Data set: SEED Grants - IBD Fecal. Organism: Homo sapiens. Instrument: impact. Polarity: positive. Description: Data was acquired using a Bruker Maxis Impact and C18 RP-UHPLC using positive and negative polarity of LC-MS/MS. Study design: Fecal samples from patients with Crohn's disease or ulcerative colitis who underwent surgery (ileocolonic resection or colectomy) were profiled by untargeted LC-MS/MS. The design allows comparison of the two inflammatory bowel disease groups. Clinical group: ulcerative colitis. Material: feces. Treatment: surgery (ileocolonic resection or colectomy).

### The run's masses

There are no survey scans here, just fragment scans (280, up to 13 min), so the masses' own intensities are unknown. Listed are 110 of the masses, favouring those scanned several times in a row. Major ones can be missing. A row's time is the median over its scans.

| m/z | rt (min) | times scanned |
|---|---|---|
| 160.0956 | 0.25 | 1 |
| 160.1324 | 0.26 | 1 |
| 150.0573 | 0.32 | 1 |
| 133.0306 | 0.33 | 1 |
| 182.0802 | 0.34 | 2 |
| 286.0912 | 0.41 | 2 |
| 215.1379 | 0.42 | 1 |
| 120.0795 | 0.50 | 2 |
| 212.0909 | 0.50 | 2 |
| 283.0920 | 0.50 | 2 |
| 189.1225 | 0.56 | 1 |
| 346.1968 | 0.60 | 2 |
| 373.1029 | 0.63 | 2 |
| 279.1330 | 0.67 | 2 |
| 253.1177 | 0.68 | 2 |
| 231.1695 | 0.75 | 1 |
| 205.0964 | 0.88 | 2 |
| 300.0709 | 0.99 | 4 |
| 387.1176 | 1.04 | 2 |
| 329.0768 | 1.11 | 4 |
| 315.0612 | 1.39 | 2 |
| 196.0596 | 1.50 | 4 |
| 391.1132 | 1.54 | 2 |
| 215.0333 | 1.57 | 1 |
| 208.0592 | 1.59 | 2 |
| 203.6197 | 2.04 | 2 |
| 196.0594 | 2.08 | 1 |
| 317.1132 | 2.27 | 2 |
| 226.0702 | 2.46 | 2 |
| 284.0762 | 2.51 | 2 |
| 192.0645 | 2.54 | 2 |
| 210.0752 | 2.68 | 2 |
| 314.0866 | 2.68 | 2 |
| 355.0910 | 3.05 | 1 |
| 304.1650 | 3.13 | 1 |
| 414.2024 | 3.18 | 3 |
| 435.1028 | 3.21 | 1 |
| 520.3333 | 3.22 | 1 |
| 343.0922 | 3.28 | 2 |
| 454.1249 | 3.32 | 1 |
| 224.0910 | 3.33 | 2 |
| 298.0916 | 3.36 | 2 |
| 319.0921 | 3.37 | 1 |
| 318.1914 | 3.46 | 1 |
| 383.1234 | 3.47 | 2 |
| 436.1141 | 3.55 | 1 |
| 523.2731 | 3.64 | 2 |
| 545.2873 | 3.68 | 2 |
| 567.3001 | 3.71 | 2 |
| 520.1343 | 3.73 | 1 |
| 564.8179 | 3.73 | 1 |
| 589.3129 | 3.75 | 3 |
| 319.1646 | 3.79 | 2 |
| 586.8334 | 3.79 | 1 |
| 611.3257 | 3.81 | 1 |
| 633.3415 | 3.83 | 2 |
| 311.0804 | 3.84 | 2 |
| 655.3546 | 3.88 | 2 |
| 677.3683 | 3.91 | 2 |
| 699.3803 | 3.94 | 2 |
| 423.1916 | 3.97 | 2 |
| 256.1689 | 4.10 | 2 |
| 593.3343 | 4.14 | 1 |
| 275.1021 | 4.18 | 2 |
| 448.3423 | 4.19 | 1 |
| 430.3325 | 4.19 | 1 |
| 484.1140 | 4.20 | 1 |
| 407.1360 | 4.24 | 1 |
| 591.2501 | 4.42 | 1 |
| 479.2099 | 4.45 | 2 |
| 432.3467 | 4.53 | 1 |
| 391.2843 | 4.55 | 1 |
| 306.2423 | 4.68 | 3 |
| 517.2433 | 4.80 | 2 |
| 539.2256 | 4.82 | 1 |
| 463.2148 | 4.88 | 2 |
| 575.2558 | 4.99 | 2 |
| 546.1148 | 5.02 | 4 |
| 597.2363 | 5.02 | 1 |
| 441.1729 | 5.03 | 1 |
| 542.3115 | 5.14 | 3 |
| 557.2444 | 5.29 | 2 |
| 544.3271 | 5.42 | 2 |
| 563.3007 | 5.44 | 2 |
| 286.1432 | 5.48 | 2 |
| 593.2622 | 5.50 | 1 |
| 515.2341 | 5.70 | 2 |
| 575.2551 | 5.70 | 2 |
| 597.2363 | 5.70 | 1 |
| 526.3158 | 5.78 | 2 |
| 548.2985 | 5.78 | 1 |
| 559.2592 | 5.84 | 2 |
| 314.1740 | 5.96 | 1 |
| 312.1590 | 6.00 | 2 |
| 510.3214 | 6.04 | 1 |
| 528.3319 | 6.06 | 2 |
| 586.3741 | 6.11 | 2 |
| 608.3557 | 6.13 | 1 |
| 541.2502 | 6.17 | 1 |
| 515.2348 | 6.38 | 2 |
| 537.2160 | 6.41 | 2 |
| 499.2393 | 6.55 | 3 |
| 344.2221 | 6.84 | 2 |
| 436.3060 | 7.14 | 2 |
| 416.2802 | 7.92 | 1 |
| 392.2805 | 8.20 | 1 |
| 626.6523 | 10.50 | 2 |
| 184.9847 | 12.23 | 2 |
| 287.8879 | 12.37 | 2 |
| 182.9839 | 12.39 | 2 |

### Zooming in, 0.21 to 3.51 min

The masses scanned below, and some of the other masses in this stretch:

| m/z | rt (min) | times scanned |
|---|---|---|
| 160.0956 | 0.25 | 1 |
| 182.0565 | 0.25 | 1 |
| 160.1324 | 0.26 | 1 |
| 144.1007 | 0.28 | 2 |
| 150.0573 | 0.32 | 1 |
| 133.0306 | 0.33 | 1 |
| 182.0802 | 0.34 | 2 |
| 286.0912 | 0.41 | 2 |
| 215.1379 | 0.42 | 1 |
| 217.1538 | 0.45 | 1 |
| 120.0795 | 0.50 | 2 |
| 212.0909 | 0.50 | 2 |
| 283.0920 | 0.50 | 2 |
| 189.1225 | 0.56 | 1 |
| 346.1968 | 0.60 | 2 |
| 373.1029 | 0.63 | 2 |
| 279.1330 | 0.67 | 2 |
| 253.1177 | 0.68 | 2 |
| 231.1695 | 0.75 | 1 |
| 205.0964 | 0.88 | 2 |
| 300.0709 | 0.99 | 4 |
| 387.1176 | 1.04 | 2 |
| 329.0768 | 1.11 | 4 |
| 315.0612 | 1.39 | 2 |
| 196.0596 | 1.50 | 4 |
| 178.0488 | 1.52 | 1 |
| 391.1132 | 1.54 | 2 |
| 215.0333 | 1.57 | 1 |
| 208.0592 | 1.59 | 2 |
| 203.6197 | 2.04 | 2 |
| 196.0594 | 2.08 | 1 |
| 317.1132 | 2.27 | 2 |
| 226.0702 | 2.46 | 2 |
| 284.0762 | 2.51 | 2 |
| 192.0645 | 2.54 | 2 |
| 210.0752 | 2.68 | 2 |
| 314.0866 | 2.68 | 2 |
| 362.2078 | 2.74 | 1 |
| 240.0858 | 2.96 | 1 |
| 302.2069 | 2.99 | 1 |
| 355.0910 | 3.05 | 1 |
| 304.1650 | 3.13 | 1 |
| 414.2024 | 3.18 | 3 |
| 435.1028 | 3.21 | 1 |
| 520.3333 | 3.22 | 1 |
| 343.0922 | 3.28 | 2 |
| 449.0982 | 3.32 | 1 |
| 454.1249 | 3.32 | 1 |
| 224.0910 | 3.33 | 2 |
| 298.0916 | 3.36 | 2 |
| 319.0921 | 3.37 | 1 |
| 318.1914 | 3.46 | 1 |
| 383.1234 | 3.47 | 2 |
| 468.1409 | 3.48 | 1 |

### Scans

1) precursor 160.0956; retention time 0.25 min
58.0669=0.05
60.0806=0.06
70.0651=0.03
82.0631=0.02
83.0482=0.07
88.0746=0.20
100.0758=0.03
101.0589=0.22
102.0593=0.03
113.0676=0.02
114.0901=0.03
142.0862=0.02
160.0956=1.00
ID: Ion C7H14NO3+, likely [M+H]+ of C7H13NO3; structure open.
Ranked candidates for C7H13NO3 [M+H]+:
  C2:0 N-Acyl 5-aminovaleric acid, CC(=O)NCCCCC(=O)O, p=0.29
  something else, p=0.71

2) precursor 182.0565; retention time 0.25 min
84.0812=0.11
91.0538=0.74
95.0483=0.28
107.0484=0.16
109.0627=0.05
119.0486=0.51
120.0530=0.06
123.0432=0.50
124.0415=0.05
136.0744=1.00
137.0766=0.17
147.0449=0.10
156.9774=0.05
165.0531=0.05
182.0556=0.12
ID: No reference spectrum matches. No formula scored well. Small ions: 91.0538 C7H7+, 84.0812 C5H10N+. Commonly read as 91.0538 (benzyl or tropylium), though other structures fit.

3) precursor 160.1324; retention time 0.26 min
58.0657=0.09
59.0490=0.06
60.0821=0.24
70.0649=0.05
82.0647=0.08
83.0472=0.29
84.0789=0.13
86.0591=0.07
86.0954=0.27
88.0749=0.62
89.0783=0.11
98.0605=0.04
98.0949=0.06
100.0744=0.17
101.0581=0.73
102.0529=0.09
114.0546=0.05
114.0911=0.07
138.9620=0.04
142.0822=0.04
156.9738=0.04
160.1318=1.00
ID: The ion is C8H18NO2+.

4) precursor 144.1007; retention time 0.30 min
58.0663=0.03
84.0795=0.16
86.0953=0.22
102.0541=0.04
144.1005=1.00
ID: The ion is C7H14NO2+.

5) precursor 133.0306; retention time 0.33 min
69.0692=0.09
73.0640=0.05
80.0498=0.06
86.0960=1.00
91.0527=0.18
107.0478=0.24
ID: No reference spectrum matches. No formula scored well. Small ions: 69.0692 C5H9+.

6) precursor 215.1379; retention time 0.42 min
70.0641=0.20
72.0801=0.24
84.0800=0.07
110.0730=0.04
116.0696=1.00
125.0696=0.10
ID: Level 2: Valylproline | C10H18N2O3 | [M+H]+ | CC(C)C(N)C(=O)N1CCCC1C(=O)O

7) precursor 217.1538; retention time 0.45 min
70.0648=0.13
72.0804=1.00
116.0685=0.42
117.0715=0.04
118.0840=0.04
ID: Ion C10H21N2O3+, likely [M+H]+ of C10H20N2O3; structure open. Likely class: Carboxylic acids and derivatives.
Ranked candidates for C10H20N2O3 [M+H]+:
  Valylvaline, CC(C)C(N)C(=O)NC(C(=O)O)C(C)C, p=0.16
  something else, p=0.84

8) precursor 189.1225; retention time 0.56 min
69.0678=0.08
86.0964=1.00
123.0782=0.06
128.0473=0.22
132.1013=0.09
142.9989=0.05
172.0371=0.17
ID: Ion C8H17N2O3+, likely [M+H]+ of C8H16N2O3; structure open. Likely class: Carboxylic acids and derivatives.
Ranked candidates for C8H16N2O3 [M+H]+:
  Gly-Ile, CCC(C)C(NC(=O)CN)C(=O)O, p=0.16
  H-Gly-NLE-OH, CCCCC(NC(=O)CN)C(=O)O, p=0.05
  Gly-Leu, CC(C)CC(NC(=O)CN)C(=O)O, p=0.05
  something else, p=0.74

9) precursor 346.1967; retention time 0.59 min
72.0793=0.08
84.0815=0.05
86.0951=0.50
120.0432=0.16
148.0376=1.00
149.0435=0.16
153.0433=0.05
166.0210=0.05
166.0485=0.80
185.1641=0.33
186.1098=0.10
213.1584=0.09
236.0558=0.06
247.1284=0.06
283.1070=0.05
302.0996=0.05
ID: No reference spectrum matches. No formula scored well. Small ions: 86.0951 C5H12N+, 84.0815 C5H10N+, 72.0793 C4H10N+. Commonly read as 86.0951 (leucine or isoleucine immonium), though other structures fit.

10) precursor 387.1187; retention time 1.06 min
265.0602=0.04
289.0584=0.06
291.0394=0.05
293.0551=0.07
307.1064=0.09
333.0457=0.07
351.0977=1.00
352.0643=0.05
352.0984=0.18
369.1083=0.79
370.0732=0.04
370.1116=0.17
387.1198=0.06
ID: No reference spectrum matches. Formula candidates: C19H19N2O7+ 0.87; C16H25ClNaO7+ 0.09. The first would be C19H18N2O7 as [M+H]+. Neutral losses: H2O to 369.1083, 2 H2O to 351.0977.

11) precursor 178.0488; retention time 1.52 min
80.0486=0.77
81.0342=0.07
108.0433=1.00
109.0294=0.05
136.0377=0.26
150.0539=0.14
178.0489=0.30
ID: The ion is C9H8NO3+.

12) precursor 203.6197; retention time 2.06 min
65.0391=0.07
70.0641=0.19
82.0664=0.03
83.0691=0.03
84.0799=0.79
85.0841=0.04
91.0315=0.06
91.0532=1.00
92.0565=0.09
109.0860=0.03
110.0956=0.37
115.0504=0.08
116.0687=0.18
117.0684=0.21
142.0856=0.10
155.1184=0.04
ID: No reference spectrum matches. No formula scored well.

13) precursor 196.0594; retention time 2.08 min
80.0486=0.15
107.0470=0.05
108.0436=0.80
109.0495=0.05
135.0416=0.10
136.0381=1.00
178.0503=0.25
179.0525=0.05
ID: N-Acetyl Mesalazine, CC(=O)Nc1ccc(O)c(C(=O)O)c1 or a close isomer (C9H9NO4, [M+H]+). Likely class: Benzene and substituted derivatives.
Ranked candidates for C9H9NO4 [M+H]+:
  N-Acetyl Mesalazine, CC(=O)Nc1ccc(O)c(C(=O)O)c1, p=0.49
  something else, p=0.51

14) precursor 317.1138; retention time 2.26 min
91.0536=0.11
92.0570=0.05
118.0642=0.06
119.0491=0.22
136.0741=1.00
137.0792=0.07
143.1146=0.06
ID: Ion C16H17N2O5+, likely [M+H]+ of C16H16N2O5; structure open. Likely class: Carboxylic acids and derivatives.
Ranked candidates for C16H16N2O5 [M+H]+:
  NC(Cc1ccc(O)cc1)C(=O)Nc1ccc(O)c(C(=O)O)c1 (in silico), p=0.20
  something else, p=0.80

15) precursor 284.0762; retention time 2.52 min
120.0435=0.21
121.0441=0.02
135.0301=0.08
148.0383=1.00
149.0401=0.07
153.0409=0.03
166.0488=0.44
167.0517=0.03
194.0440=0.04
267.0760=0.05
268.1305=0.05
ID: Ion C12H14NO7+, likely [M+H]+ of C12H13NO7; structure open.

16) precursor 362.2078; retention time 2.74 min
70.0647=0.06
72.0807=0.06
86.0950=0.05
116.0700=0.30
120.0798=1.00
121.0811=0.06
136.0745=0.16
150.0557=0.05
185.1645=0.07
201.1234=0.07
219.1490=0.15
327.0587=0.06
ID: [M+H]+ of C19H27N3O4; a weak lead is Phe-Val-Pro, CC(C)C(NC(=O)C(N)Cc1ccccc1)C(=O)N1CCCC1C(=O)O or something close to it. Likely class: Carboxylic acids and derivatives.

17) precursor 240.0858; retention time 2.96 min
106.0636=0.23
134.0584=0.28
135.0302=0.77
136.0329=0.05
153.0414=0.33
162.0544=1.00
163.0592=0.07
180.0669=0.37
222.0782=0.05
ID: Ion C11H14NO5+, likely [M+H]+ of C11H13NO5; structure open. Likely class: Carboxylic acids and derivatives.

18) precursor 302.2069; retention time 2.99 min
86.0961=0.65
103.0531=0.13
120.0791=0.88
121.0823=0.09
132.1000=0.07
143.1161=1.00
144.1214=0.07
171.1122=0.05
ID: Ion C14H28N3O4+, likely [M+H]+ of C14H27N3O4; structure open.
Ranked candidates for C14H27N3O4 [M+H]+:
  Gly-Ile-Ile, CCC(C)C(NC(=O)C(NC(=O)CN)C(C)CC)C(=O)O, p=0.17
  Gly-Leu-Ile, CCC(C)C(NC(=O)C(CC(C)C)NC(=O)CN)C(=O)O, p=0.05
  Gly-Ile-Leu, CCC(C)C(NC(=O)CN)C(=O)NC(CC(C)C)C(=O)O, p=0.04
  something else, p=0.74

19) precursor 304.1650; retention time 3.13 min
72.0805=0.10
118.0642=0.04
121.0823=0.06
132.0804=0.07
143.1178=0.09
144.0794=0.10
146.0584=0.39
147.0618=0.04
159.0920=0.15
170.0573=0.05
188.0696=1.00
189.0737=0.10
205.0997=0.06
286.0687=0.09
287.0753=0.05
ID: Ion C16H22N3O3+, likely [M+H]+ of C16H21N3O3; structure open. Likely class: Carboxylic acids and derivatives.

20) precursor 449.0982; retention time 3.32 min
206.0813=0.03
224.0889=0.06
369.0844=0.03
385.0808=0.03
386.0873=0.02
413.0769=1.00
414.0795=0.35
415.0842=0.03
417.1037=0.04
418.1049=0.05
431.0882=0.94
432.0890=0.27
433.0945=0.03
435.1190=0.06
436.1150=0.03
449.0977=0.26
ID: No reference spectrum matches. Formula candidates: C23H17N2O8+ 0.33. Neutral losses: H2O to 431.0882, 2 H2O to 413.0769.

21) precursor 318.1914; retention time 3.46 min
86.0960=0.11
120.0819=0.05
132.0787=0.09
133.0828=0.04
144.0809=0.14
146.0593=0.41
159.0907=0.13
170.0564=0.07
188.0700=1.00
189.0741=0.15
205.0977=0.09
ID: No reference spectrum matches. No formula scored well. Small ions: 86.0960 C5H12N+.

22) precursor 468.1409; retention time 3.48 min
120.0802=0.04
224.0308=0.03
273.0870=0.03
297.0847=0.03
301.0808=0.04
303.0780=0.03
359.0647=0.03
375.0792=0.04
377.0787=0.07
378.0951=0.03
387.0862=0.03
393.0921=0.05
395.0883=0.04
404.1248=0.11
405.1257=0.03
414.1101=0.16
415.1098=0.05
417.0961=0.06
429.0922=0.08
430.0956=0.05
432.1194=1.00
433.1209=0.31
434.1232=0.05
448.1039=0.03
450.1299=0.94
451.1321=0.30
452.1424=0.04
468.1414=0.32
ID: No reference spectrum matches. Formula candidates: C23H22N3O8+ 0.27; C24H26N3O3S2+ 0.10. Neutral losses: H2O to 450.1299, 2 H2O to 432.1194, 3 H2O to 414.1101, CH2O2 + H2O to 404.1248.

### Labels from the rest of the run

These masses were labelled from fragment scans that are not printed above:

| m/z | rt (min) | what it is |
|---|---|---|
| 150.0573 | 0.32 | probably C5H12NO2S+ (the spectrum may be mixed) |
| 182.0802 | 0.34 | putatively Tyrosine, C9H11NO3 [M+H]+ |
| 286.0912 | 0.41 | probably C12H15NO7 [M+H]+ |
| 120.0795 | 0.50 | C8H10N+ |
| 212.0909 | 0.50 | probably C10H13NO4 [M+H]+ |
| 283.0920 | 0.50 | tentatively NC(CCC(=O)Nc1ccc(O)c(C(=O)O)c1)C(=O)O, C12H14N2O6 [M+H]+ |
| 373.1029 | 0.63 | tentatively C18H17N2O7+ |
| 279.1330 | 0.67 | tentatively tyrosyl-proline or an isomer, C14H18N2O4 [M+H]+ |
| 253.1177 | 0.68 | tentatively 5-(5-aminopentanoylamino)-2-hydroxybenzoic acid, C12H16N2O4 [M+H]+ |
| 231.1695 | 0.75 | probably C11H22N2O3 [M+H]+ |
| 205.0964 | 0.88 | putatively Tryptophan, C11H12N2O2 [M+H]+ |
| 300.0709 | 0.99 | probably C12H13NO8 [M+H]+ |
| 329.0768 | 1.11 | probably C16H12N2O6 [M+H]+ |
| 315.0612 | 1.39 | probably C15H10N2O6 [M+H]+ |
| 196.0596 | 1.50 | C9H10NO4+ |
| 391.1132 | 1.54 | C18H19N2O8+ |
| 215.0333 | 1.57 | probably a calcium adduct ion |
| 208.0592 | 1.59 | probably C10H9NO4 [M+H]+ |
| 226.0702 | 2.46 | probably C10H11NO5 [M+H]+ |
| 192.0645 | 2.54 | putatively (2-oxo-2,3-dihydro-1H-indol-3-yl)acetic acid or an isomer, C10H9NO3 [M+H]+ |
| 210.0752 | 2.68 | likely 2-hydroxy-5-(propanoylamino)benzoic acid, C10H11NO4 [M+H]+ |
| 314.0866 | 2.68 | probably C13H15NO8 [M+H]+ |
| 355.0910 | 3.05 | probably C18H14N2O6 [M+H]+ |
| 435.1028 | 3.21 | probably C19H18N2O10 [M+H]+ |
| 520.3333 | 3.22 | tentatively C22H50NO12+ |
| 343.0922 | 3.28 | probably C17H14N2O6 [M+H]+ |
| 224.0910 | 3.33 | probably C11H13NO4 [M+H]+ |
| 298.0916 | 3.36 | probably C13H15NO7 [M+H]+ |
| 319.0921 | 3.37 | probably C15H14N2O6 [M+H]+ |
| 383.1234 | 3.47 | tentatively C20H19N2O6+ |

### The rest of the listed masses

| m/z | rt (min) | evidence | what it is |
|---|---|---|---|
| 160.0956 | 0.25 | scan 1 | probably C7H13NO3 [M+H]+ |
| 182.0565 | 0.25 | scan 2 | unknown |
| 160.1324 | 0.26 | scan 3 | C8H18NO2+ |
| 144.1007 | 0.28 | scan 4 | C7H14NO2+ |
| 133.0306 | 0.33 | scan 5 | unknown |
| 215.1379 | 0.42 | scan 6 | putatively Valylproline, C10H18N2O3 [M+H]+ |
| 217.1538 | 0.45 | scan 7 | probably C10H20N2O3 [M+H]+ |
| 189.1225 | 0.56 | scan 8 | probably C8H16N2O3 [M+H]+ |
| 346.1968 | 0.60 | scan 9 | unknown |
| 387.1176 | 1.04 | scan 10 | unknown |
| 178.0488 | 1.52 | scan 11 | C9H8NO3+ |
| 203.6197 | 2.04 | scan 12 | unknown |
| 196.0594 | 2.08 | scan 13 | N-Acetyl Mesalazine or an isomer, C9H9NO4 [M+H]+ |
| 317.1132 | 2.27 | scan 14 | probably C16H16N2O5 [M+H]+ |
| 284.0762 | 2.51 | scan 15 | probably C12H13NO7 [M+H]+ |
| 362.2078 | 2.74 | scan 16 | tentatively Phe-Val-Pro or an isomer, C19H27N3O4 [M+H]+ |
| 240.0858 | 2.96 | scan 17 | probably C11H13NO5 [M+H]+ |
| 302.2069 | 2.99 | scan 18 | probably C14H27N3O4 [M+H]+ |
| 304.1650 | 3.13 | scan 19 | probably C16H21N3O3 [M+H]+ |
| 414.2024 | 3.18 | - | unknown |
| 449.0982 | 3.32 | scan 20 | unknown |
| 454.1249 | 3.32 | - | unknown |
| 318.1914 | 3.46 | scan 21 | unknown |
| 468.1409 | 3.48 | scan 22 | unknown |